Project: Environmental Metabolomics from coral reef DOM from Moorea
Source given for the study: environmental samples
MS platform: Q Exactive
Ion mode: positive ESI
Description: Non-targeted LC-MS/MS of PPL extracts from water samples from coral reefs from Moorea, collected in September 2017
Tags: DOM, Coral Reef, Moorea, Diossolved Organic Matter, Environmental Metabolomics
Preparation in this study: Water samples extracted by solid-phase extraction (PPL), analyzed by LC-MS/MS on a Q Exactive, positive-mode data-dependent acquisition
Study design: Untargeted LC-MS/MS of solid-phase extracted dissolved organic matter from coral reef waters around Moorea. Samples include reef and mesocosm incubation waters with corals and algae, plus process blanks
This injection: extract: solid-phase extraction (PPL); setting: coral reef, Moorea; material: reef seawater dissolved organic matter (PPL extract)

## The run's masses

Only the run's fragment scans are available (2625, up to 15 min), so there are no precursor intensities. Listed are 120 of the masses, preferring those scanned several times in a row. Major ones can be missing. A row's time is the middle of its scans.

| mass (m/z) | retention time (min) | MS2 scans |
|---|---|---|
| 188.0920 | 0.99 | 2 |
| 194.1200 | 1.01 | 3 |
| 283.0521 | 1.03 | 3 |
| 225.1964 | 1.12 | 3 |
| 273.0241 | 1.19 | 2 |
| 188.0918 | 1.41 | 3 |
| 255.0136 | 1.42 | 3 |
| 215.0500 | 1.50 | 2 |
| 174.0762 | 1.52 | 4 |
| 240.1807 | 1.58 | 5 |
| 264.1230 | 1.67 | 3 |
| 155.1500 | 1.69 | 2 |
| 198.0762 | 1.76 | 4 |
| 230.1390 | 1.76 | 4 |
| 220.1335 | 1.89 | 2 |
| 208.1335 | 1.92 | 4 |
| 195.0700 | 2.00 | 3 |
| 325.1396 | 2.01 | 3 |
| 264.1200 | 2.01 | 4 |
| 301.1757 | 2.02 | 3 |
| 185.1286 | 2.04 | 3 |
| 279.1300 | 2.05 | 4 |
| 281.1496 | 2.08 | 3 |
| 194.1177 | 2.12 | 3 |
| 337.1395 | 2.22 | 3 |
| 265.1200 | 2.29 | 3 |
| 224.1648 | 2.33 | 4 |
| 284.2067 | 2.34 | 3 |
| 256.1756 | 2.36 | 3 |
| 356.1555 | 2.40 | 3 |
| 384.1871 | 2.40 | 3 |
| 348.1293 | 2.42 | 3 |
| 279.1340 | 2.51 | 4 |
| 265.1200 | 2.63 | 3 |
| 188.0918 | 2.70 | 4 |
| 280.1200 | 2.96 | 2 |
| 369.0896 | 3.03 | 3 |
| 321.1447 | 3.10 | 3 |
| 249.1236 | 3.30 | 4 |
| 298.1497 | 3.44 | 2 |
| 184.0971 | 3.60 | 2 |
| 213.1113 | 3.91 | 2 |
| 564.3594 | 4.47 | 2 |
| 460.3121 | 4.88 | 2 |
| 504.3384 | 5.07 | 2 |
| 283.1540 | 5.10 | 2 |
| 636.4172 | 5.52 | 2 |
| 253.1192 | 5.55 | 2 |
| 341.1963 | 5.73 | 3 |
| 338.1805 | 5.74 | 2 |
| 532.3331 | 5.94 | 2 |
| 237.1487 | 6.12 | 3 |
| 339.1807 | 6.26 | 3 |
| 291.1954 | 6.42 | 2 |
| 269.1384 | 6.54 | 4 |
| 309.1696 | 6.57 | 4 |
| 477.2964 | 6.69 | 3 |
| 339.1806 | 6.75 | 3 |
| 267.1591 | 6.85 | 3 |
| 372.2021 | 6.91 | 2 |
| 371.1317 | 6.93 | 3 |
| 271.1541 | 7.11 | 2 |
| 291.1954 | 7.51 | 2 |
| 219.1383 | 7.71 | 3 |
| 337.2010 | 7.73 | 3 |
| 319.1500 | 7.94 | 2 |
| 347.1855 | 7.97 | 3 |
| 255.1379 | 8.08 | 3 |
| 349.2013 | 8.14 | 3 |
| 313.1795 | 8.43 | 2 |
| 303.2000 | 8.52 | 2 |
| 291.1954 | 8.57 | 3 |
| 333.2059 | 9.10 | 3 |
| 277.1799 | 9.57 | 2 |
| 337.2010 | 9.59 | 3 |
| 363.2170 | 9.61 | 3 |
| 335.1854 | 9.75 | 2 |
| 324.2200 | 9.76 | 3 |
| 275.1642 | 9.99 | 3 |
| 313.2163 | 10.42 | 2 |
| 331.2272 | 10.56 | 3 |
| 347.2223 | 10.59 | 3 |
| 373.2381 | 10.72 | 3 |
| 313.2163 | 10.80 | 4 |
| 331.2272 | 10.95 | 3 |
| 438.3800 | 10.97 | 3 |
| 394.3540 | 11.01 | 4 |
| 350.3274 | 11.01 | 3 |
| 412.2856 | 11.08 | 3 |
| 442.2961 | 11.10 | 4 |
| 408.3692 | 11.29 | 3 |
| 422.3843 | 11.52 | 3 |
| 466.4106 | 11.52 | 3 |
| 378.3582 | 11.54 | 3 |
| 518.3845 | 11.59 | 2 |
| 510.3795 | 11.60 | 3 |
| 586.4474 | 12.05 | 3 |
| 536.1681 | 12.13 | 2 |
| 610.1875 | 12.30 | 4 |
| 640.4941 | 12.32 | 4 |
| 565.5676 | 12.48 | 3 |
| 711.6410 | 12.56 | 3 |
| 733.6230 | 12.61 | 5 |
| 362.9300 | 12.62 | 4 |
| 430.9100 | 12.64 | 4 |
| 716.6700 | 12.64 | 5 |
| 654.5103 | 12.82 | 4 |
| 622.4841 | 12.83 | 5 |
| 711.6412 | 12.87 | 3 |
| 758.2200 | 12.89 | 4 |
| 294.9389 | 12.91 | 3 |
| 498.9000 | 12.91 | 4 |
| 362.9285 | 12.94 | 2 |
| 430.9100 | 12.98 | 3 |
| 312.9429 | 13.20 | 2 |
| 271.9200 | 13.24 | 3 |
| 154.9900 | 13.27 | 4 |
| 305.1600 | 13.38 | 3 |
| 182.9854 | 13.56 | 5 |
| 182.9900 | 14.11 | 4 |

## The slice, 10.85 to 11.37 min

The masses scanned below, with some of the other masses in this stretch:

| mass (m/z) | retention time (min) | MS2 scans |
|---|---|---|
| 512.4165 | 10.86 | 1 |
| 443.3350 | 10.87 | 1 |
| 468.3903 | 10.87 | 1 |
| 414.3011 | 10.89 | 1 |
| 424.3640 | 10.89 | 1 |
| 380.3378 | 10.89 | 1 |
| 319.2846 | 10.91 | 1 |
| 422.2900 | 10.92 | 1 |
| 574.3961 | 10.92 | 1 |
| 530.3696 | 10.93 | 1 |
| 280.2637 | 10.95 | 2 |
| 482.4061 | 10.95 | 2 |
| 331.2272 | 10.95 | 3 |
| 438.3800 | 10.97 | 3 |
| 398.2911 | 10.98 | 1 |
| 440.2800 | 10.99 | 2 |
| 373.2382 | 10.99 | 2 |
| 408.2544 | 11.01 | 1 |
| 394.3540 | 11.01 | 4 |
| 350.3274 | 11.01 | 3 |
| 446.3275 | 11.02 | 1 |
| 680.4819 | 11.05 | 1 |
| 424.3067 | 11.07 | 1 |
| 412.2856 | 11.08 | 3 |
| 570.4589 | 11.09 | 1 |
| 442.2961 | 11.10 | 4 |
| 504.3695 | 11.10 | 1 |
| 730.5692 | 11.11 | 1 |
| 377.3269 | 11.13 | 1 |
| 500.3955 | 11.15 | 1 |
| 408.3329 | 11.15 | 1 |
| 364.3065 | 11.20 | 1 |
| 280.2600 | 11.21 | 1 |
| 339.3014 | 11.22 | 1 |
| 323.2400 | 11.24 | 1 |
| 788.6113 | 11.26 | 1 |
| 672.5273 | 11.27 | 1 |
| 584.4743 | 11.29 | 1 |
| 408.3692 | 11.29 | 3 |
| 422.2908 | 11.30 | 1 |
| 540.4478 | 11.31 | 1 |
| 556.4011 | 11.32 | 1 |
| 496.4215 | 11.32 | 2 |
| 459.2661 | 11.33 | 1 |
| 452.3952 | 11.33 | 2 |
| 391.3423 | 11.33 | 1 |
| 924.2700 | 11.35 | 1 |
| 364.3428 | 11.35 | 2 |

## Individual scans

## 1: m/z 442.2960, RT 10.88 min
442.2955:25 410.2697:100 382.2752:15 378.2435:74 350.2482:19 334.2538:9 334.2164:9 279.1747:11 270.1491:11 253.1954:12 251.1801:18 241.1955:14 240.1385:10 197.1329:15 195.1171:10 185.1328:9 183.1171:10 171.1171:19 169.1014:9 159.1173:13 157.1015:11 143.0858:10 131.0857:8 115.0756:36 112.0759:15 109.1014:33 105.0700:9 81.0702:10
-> The ion is C27H40NO4+. Estimated probability 1.00.
Annotated peaks: 81.0702 C6H9+; 105.0700 C8H9+; 109.1014 C8H13+; 112.0759 C6H10NO+; 115.0756 C6H11O2+; 143.0858 C11H11+; 157.1015 C12H13+; 159.1173 C12H15+; 169.1014 C13H13+; 171.1171 C13H15+; 183.1171 C14H15+; 185.1328 C14H17+; 195.1171 C15H15+; 197.1329 C15H17+; 240.1385 C16H18NO+; 241.1955 C18H25+; 251.1801 C19H23+; 253.1954 C19H25+; 270.1491 C17H20NO2+; 279.1747 C20H23O+; 334.2538 C24H32N+; 350.2482 C24H32NO+ (C3H8O3 lost); 378.2435 C25H32NO2+; 382.2752 C25H36NO2+ (C2H4O2 lost); 410.2697 C26H36NO3+ (CH4O lost); 442.2955 C27H40NO4+ (precursor)

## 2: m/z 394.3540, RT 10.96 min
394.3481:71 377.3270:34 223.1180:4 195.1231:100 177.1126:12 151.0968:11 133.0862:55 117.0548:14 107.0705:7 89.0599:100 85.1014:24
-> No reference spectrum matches. No confident formula. Mass differences fit NH3 to 377.3270. Fragments with one fitting formula: 151.0968 C6H15O4+, 133.0862 C6H13O3+, 117.0548 C5H9O3+, 107.0705 C4H11O3+, 89.0599 C4H9O2+, 85.1014 C6H13+.

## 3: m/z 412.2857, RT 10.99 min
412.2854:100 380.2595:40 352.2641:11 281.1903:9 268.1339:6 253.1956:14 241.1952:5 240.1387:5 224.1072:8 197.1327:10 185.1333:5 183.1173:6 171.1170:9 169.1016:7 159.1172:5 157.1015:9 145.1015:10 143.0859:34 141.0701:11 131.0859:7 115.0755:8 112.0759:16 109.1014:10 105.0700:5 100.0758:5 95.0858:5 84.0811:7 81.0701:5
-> The ion is C26H38NO3+. Estimated probability 0.98.
Annotated peaks: 81.0701 C6H9+; 84.0811 C5H10N+; 95.0858 C7H11+; 100.0758 C5H10NO+; 105.0700 C8H9+; 109.1014 C8H13+; 112.0759 C6H10NO+; 115.0755 C6H11O2+; 141.0701 C11H9+; 143.0859 C11H11+; 157.1015 C12H13+; 159.1172 C12H15+; 169.1016 C13H13+; 171.1170 C13H15+; 183.1173 C14H15+; 185.1333 C14H17+; 197.1327 C15H17+; 224.1072 C15H14NO+; 240.1387 C16H18NO+; 241.1952 C18H25+; 253.1956 C19H25+; 268.1339 C17H18NO2+; 281.1903 C20H25O+; 352.2641 C24H34NO+ (C2H4O2 lost); 380.2595 C25H34NO2+ (CH4O lost); 412.2854 C26H38NO3+ (precursor)

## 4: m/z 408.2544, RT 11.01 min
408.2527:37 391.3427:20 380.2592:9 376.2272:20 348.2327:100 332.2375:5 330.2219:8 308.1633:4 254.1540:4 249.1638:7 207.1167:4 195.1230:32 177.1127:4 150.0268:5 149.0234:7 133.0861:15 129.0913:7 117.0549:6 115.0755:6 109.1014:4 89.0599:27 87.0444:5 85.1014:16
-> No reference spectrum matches. No confident formula. Mass differences fit CH4O to 376.2272, C2H4O2 to 348.2327. Fragments with one fitting formula: 133.0861 C6H13O3+, 129.0913 C7H13O2+, 117.0549 C5H9O3+, 115.0755 C6H11O2+, 89.0599 C4H9O2+, 87.0444 C4H7O2+, 85.1014 C6H13+.

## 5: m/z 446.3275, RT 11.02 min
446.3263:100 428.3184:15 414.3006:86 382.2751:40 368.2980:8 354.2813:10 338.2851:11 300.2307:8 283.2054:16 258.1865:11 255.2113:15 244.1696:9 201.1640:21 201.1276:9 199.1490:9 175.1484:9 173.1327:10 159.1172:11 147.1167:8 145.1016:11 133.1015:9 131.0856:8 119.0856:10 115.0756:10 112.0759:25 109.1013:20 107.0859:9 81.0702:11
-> Best ion formula, uncertain: C27H44NO4+. Estimated probability 0.88.
Annotated peaks: 81.0702 C6H9+; 107.0859 C8H11+; 109.1013 C8H13+; 112.0759 C6H10NO+; 115.0756 C6H11O2+; 119.0856 C9H11+; 133.1015 C10H13+; 147.1167 C11H15+; 159.1172 C12H15+; 173.1327 C13H17+; 175.1484 C13H19+; 199.1490 C15H19+; 201.1276 C14H17O+; 201.1640 C15H21+; 244.1696 C16H22NO+; 255.2113 C19H27+; 258.1865 C17H24NO+; 283.2054 C20H27O+; 338.2851 C24H36N+; 382.2751 C25H36NO2+; 414.3006 C26H40NO3+ (CH4O lost); 446.3263 C27H44NO4+ (precursor)

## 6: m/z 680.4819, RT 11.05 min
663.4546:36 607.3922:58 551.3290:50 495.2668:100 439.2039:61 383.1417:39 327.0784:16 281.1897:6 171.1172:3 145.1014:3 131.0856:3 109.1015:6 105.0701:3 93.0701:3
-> Likely Tris(2,4-di-tert-butylphenyl)phosphate, CC(C)(C)c1ccc(OP(=O)(Oc2ccc(C(C)(C)C)cc2C(C)(C)C)Oc2ccc(C(C)(C)C)cc2C(C)(C)C)c(C(C)(C)C)c1 (C42H63O4P, [M+NH4]+). Estimated probability 0.74. Likely class: Organic phosphoric acids and derivatives.
Structure candidates for C42H63O4P [M+NH4]+, most likely first: Tris(2,4-di-tert-butylphenyl)phosphate, CC(C)(C)c1ccc(OP(=O)(Oc2ccc(C(C)(C)C)cc2C(C)(C)C)Oc2ccc(C(C)(C)C)cc2C(C)(C)C)c(C(C)(C)C)c1: 0.74; not listed: 0.26
Annotated peaks: 109.1015 C8H13+; 281.1897 C20H25O+; 327.0784 C18H16O4P+; 383.1417 C22H24O4P+; 439.2039 C26H32O4P+; 495.2668 C30H40O4P+; 551.3290 C34H48O4P+; 607.3922 C38H56O4P+ (C4H11N lost); 663.4546 C42H64O4P+ (NH3 lost)

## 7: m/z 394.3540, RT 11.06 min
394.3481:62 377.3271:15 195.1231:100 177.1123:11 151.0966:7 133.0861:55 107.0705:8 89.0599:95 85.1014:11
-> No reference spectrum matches. No confident formula. Mass differences fit NH3 to 377.3271. Fragments with one fitting formula: 151.0966 C6H15O4+, 133.0861 C6H13O3+, 107.0705 C4H11O3+, 89.0599 C4H9O2+, 85.1014 C6H13+.

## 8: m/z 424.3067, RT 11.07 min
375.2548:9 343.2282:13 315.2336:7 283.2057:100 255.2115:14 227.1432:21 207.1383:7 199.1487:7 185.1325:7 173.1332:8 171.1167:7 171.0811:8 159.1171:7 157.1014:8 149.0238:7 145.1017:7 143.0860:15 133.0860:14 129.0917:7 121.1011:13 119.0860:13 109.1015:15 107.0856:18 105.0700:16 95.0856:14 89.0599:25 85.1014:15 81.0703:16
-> C24H42NO5+; most likely C24H38O5 as [M+NH4]+. No structure assigned. Estimated probability 0.96.
Annotated peaks: 81.0703 C6H9+; 85.1014 C6H13+; 95.0856 C7H11+; 105.0700 C8H9+; 107.0856 C8H11+; 109.1015 C8H13+; 119.0860 C9H11+; 121.1011 C9H13+; 129.0917 C7H13O2+; 143.0860 C11H11+; 149.0238 C8H5O3+; 157.1014 C12H13+; 159.1171 C12H15+; 171.0811 C12H11O+; 171.1167 C13H15+; 173.1332 C13H17+; 185.1325 C14H17+; 199.1487 C15H19+; 207.1383 C13H19O2+; 227.1432 C16H19O+; 343.2282 C22H31O3+

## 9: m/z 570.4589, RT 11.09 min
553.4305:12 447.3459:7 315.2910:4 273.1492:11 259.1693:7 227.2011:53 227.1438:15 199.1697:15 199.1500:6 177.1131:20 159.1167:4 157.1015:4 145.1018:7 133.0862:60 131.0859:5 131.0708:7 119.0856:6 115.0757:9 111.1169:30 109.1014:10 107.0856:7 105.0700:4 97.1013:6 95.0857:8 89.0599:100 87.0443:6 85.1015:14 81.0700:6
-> C29H64NO9+; most likely C29H60O9 as [M+NH4]+. No structure assigned. Estimated probability 0.88.
Annotated peaks: 81.0700 C6H9+; 85.1015 C6H13+; 87.0443 C4H7O2+; 89.0599 C4H9O2+; 95.0857 C7H11+; 97.1013 C7H13+; 107.0856 C8H11+; 109.1014 C8H13+; 111.1169 C8H15+; 115.0757 C6H11O2+; 119.0856 C9H11+; 131.0708 C6H11O3+; 133.0862 C6H13O3+; 177.1131 C8H17O4+; 199.1697 C12H23O2+; 227.1438 C16H19O+; 227.2011 C14H27O2+; 259.1693 C17H23O2+; 553.4305 C29H61O9+ (NH3 lost)

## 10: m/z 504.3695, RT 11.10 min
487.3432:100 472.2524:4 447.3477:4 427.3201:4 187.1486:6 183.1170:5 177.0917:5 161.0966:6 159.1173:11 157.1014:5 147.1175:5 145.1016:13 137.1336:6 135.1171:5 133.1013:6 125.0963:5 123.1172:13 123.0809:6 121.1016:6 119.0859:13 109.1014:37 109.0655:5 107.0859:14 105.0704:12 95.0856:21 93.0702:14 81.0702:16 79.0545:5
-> Best ion formula, uncertain: C30H50NO5+. Estimated probability 0.69.
Annotated peaks: 79.0545 C6H7+; 81.0702 C6H9+; 93.0702 C7H9+; 95.0856 C7H11+; 105.0704 C8H9+; 107.0859 C8H11+; 109.0655 C7H9O+; 109.1014 C8H13+; 119.0859 C9H11+; 121.1016 C9H13+; 123.0809 C8H11O+; 123.1172 C9H15+; 125.0963 C8H13O+; 133.1013 C10H13+; 135.1171 C10H15+; 137.1336 C10H17+; 147.1175 C11H15+; 157.1014 C12H13+; 159.1173 C12H15+; 161.0966 C11H13O+; 177.0917 C11H13O2+; 183.1170 C14H15+; 187.1486 C14H19+; 427.3201 C28H43O3+ (C2H7NO2 lost); 447.3477 C28H47O4+ (C2H3NO lost); 487.3432 C30H47O5+ (NH3 lost)

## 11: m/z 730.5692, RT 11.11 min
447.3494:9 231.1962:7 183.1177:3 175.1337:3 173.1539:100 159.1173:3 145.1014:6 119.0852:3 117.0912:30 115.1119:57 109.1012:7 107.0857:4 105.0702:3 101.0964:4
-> C37H80NO12+; most likely C37H76O12 as [M+NH4]+. No structure assigned. Estimated probability 0.88. Likely class: Organooxygen compounds.
Structure candidates for C37H76O12 [M+NH4]+, most likely first: CCCCOCC(C)OCC(C)OCC(C)OCC(C)OCC(C)OCC(C)OCC(C)OCC(C)OCC(C)OCC(C)OCC(C)O: 0.38; CCCCOC(C)COC(C)COC(C)COC(C)COC(C)COC(C)COC(C)COC(C)COC(C)COC(C)COC(C)CO: 0.13; CCCCOCCCOCCCOCCCOCCCOCCCOCCCOCCCOCCCOCCCOCCCOCCCO: 0.03; not listed: 0.46
Annotated peaks: 101.0964 C6H13O+; 109.1012 C8H13+; 115.1119 C7H15O+; 117.0912 C6H13O2+; 173.1539 C10H21O2+; 231.1962 C13H27O3+

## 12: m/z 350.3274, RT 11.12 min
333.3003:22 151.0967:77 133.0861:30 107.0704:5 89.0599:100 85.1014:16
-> Tentatively 2-[2-(2-tridecoxyethoxy)ethoxy]ethanol, CCCCCCCCCCCCCOCCOCCOCCO or a related isomer (C19H40O4, [M+NH4]+). Estimated probability 0.57. Likely class: Organooxygen compounds.
Annotated peaks: 85.1014 C6H13+; 107.0704 C4H11O3+; 151.0967 C6H15O4+; 333.3003 C19H41O4+ (NH3 lost)

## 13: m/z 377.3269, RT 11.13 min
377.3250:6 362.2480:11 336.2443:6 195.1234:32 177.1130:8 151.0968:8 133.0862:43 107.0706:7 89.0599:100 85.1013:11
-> Tentatively 2-[2-[2-(2-tridecoxyethoxy)ethoxy]ethoxy]ethanol, CCCCCCCCCCCCCOCCOCCOCCOCCO or a related isomer (C21H44O5, [M+H]+). Estimated probability 0.61. Likely class: Organooxygen compounds.
Annotated peaks: 85.1013 C6H13+; 107.0706 C4H11O3+; 151.0968 C6H15O4+; 195.1234 C8H19O5+; 377.3250 C21H45O5+ (precursor)

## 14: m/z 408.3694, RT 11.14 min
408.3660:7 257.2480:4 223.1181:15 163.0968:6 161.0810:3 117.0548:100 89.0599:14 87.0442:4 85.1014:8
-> C22H50NO5+; most likely C22H46O5 as [M+NH4]+. No structure assigned. Estimated probability 0.76. Likely class: Organooxygen compounds. This scan alone may not settle the call.
Structure candidates for C22H46O5 [M+NH4]+, most likely first: 2-[2-[2-(2-tetradecoxyethoxy)ethoxy]ethoxy]ethanol, CCCCCCCCCCCCCCOCCOCCOCCOCCO: 0.21; not listed: 0.79
Annotated peaks: 85.1014 C6H13+; 87.0442 C4H7O2+; 117.0548 C5H9O3+; 163.0968 C7H15O4+; 408.3660 C22H50NO5+ (precursor)

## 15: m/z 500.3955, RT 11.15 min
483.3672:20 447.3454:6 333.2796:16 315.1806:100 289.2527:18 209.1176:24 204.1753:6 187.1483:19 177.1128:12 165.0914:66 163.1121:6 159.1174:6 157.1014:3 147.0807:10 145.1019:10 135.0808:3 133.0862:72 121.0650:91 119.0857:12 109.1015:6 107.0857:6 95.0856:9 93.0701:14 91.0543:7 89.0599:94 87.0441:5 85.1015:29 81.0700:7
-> Tentatively CCCCCCCCCCCCc1ccc(OCCOCCOCCOCCOCCO)cc1 or a related isomer (C28H50O6, [M+NH4]+). Estimated probability 0.51.
Structure candidates for C28H50O6 [M+NH4]+, most likely first: CCCCCCCCCCCCc1ccc(OCCOCCOCCOCCOCCO)cc1: 0.32; not listed: 0.68
Annotated peaks: 81.0700 C6H9+; 85.1015 C6H13+; 87.0441 C4H7O2+; 91.0543 C7H7+; 93.0701 C7H9+; 95.0856 C7H11+; 107.0857 C8H11+; 109.1015 C8H13+; 119.0857 C9H11+; 121.0650 C8H9O+; 147.0807 C10H11O+; 159.1174 C12H15+; 163.1121 C11H15O+; 165.0914 C10H13O2+; 187.1483 C14H19+; 204.1753 C14H22N+; 209.1176 C12H17O3+; 315.1806 C16H27O6+; 483.3672 C28H51O6+ (NH3 lost)

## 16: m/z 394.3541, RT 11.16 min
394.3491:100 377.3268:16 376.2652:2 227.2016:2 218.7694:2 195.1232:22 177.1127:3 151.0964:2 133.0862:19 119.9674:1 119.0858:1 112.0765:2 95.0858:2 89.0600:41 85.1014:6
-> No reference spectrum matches. No confident formula. Mass differences fit NH3 to 377.3268. Fragments with one fitting formula: 133.0862 C6H13O3+, 89.0600 C4H9O2+, 85.1014 C6H13+.

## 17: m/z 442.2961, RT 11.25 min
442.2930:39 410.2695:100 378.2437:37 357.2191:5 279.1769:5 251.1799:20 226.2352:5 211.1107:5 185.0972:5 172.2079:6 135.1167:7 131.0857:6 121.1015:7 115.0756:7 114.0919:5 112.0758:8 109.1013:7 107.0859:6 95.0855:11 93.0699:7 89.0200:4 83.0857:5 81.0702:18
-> Best ion formula, uncertain: C27H40NO4+. Estimated probability 0.69.
Annotated peaks: 81.0702 C6H9+; 83.0857 C6H11+; 93.0699 C7H9+; 95.0855 C7H11+; 107.0859 C8H11+; 109.1013 C8H13+; 112.0758 C6H10NO+; 114.0919 C6H12NO+; 115.0756 C6H11O2+; 121.1015 C9H13+; 135.1167 C10H15+; 185.0972 C13H13O+; 251.1799 C19H23+; 378.2437 C25H32NO2+; 410.2695 C26H36NO3+ (CH4O lost); 442.2930 C27H40NO4+ (precursor)

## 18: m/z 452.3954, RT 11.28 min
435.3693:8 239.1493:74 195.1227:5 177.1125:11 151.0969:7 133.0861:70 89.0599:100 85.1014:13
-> [M+NH4]+ of C24H50O6; probably CCCCCCCCCCCCCCOCCOCCOCCOCCOCCO or a near isomer. Estimated probability 0.75. Likely class: Organooxygen compounds.
Annotated peaks: 85.1014 C6H13+; 151.0969 C6H15O4+; 195.1227 C8H19O5+; 239.1493 C10H23O6+; 435.3693 C24H51O6+ (NH3 lost)

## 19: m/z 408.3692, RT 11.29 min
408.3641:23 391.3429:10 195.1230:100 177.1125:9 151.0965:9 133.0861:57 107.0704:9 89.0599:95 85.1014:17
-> Tentatively 2-[2-[2-(2-tetradecoxyethoxy)ethoxy]ethoxy]ethanol, CCCCCCCCCCCCCCOCCOCCOCCOCCO or a related isomer (C22H46O5, [M+NH4]+). Estimated probability 0.64. Likely class: Organooxygen compounds.
Annotated peaks: 85.1014 C6H13+; 107.0704 C4H11O3+; 151.0965 C6H15O4+; 195.1230 C8H19O5+; 391.3429 C22H47O5+ (NH3 lost); 408.3641 C22H50NO5+ (precursor)

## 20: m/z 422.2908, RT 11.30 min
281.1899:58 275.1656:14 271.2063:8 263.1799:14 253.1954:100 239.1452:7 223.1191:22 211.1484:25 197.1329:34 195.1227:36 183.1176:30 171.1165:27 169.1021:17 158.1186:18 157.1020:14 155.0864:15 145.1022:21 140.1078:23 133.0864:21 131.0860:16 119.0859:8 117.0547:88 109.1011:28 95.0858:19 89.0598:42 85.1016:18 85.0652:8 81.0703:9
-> Best ion formula, uncertain: C24H40NO5+. Estimated probability 0.84.
Annotated peaks: 81.0703 C6H9+; 85.0652 C5H9O+; 85.1016 C6H13+; 95.0858 C7H11+; 109.1011 C8H13+; 117.0547 C5H9O3+; 119.0859 C9H11+; 155.0864 C12H11+; 157.1020 C12H13+; 158.1186 C8H16NO2+; 169.1021 C13H13+; 171.1165 C13H15+; 183.1176 C14H15+; 195.1227 C8H19O5+; 197.1329 C15H17+; 211.1484 C16H19+; 271.2063 C19H27O+

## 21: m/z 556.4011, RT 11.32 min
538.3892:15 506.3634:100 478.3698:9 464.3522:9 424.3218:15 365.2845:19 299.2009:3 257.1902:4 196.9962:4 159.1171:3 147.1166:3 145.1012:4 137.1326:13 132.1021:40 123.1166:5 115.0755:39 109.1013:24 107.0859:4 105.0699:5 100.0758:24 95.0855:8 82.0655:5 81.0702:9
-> The ion is C34H54NO5+. Estimated probability 0.99.
Annotated peaks: 81.0702 C6H9+; 82.0655 C5H8N+; 95.0855 C7H11+; 100.0758 C5H10NO+; 105.0699 C8H9+; 107.0859 C8H11+; 109.1013 C8H13+; 115.0755 C6H11O2+; 123.1166 C9H15+; 132.1021 C6H14NO2+; 137.1326 C10H17+; 365.2845 C26H37O+; 424.3218 C28H42NO2+; 464.3522 C31H46NO2+ (C3H8O3 lost); 478.3698 C32H48NO2+ (C2H6O3 lost); 506.3634 C33H48NO3+; 538.3892 C34H52NO4+ (H2O lost)

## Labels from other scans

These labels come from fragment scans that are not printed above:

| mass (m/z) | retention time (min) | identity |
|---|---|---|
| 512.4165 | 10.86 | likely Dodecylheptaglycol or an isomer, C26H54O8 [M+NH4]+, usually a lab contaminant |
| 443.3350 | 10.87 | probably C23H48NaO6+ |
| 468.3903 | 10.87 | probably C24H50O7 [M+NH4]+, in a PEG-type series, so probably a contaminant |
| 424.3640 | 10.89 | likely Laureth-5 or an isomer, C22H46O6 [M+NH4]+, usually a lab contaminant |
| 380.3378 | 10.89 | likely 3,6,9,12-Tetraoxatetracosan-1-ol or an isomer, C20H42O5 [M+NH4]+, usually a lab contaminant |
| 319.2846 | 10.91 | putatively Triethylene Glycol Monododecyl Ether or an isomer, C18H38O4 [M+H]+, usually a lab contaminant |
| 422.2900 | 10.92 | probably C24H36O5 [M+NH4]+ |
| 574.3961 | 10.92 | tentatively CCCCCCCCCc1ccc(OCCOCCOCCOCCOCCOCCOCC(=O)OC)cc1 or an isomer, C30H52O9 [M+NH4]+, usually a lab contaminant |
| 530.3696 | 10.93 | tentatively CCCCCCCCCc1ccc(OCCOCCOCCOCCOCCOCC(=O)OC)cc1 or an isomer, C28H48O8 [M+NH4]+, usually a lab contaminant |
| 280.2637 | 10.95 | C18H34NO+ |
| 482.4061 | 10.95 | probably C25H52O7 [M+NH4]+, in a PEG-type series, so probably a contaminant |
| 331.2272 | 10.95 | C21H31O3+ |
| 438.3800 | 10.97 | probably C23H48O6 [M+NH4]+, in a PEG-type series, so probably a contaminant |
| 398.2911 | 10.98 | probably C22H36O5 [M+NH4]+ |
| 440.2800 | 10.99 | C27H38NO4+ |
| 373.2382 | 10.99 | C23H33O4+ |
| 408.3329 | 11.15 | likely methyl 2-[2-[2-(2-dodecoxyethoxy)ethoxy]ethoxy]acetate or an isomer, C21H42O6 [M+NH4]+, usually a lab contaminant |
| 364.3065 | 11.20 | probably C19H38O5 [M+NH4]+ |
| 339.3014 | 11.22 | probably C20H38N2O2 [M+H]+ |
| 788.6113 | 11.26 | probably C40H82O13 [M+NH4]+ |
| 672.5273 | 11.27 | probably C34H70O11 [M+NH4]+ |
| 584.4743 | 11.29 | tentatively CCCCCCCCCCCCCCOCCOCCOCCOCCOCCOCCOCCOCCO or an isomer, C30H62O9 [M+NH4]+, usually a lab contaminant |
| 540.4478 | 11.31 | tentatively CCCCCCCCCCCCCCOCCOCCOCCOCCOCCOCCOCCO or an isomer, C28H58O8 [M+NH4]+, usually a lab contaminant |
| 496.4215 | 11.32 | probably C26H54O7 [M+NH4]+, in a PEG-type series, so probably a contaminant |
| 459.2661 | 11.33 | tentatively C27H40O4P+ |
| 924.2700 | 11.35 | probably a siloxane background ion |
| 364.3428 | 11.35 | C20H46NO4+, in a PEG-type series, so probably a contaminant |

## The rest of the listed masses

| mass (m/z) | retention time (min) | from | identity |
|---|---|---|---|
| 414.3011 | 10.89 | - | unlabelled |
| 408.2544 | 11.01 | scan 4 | unlabelled |
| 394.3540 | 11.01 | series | likely an ethoxylated polymer, in a series 44.026 Da apart in neutral mass |
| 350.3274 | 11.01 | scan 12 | tentatively 2-[2-(2-tridecoxyethoxy)ethoxy]ethanol or an isomer, C19H40O4 [M+NH4]+, usually a lab contaminant |
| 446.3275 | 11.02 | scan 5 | tentatively C27H44NO4+ |
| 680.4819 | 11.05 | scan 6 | likely Tris(2,4-di-tert-butylphenyl)phosphate, C42H63O4P [M+NH4]+, usually a lab contaminant |
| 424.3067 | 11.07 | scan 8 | probably C24H38O5 [M+NH4]+ |
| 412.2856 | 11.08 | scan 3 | C26H38NO3+ |
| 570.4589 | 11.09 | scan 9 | probably C29H60O9 [M+NH4]+, in a PEG-type series, so probably a contaminant |
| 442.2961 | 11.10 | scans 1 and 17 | C27H40NO4+ |
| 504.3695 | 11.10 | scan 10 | tentatively C30H50NO5+ |
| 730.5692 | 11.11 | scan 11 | probably C37H76O12 [M+NH4]+ |
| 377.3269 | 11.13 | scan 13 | tentatively 2-[2-[2-(2-tridecoxyethoxy)ethoxy]ethoxy]ethanol or an isomer, C21H44O5 [M+H]+, usually a lab contaminant |
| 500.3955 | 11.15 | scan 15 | tentatively CCCCCCCCCCCCc1ccc(OCCOCCOCCOCCOCCO)cc1 or an isomer, C28H50O6 [M+NH4]+, usually a lab contaminant |
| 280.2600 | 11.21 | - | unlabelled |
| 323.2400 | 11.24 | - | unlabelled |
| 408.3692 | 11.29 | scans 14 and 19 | tentatively 2-[2-[2-(2-tetradecoxyethoxy)ethoxy]ethoxy]ethanol or an isomer, C22H46O5 [M+NH4]+, usually a lab contaminant |
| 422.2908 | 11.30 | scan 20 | tentatively C24H40NO5+ |
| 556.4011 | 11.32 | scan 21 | C34H54NO5+ |
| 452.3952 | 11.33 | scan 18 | likely CCCCCCCCCCCCCCOCCOCCOCCOCCOCCO or an isomer, C24H50O6 [M+NH4]+, usually a lab contaminant |
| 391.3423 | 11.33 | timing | probably [M+H]+ of the molecule that gives 408.3692 (C22H46O5), usually a lab contaminant |

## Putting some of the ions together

- At 11.29 min, 2 masses probably come from one molecule, tentatively 2-[2-[2-(2-tetradecoxyethoxy)ethoxy]ethoxy]ethanol or an isomer (C22H46O5), usually a lab contaminant: 408.3692 [M+NH4]+ and 391.3423 [M+H]+.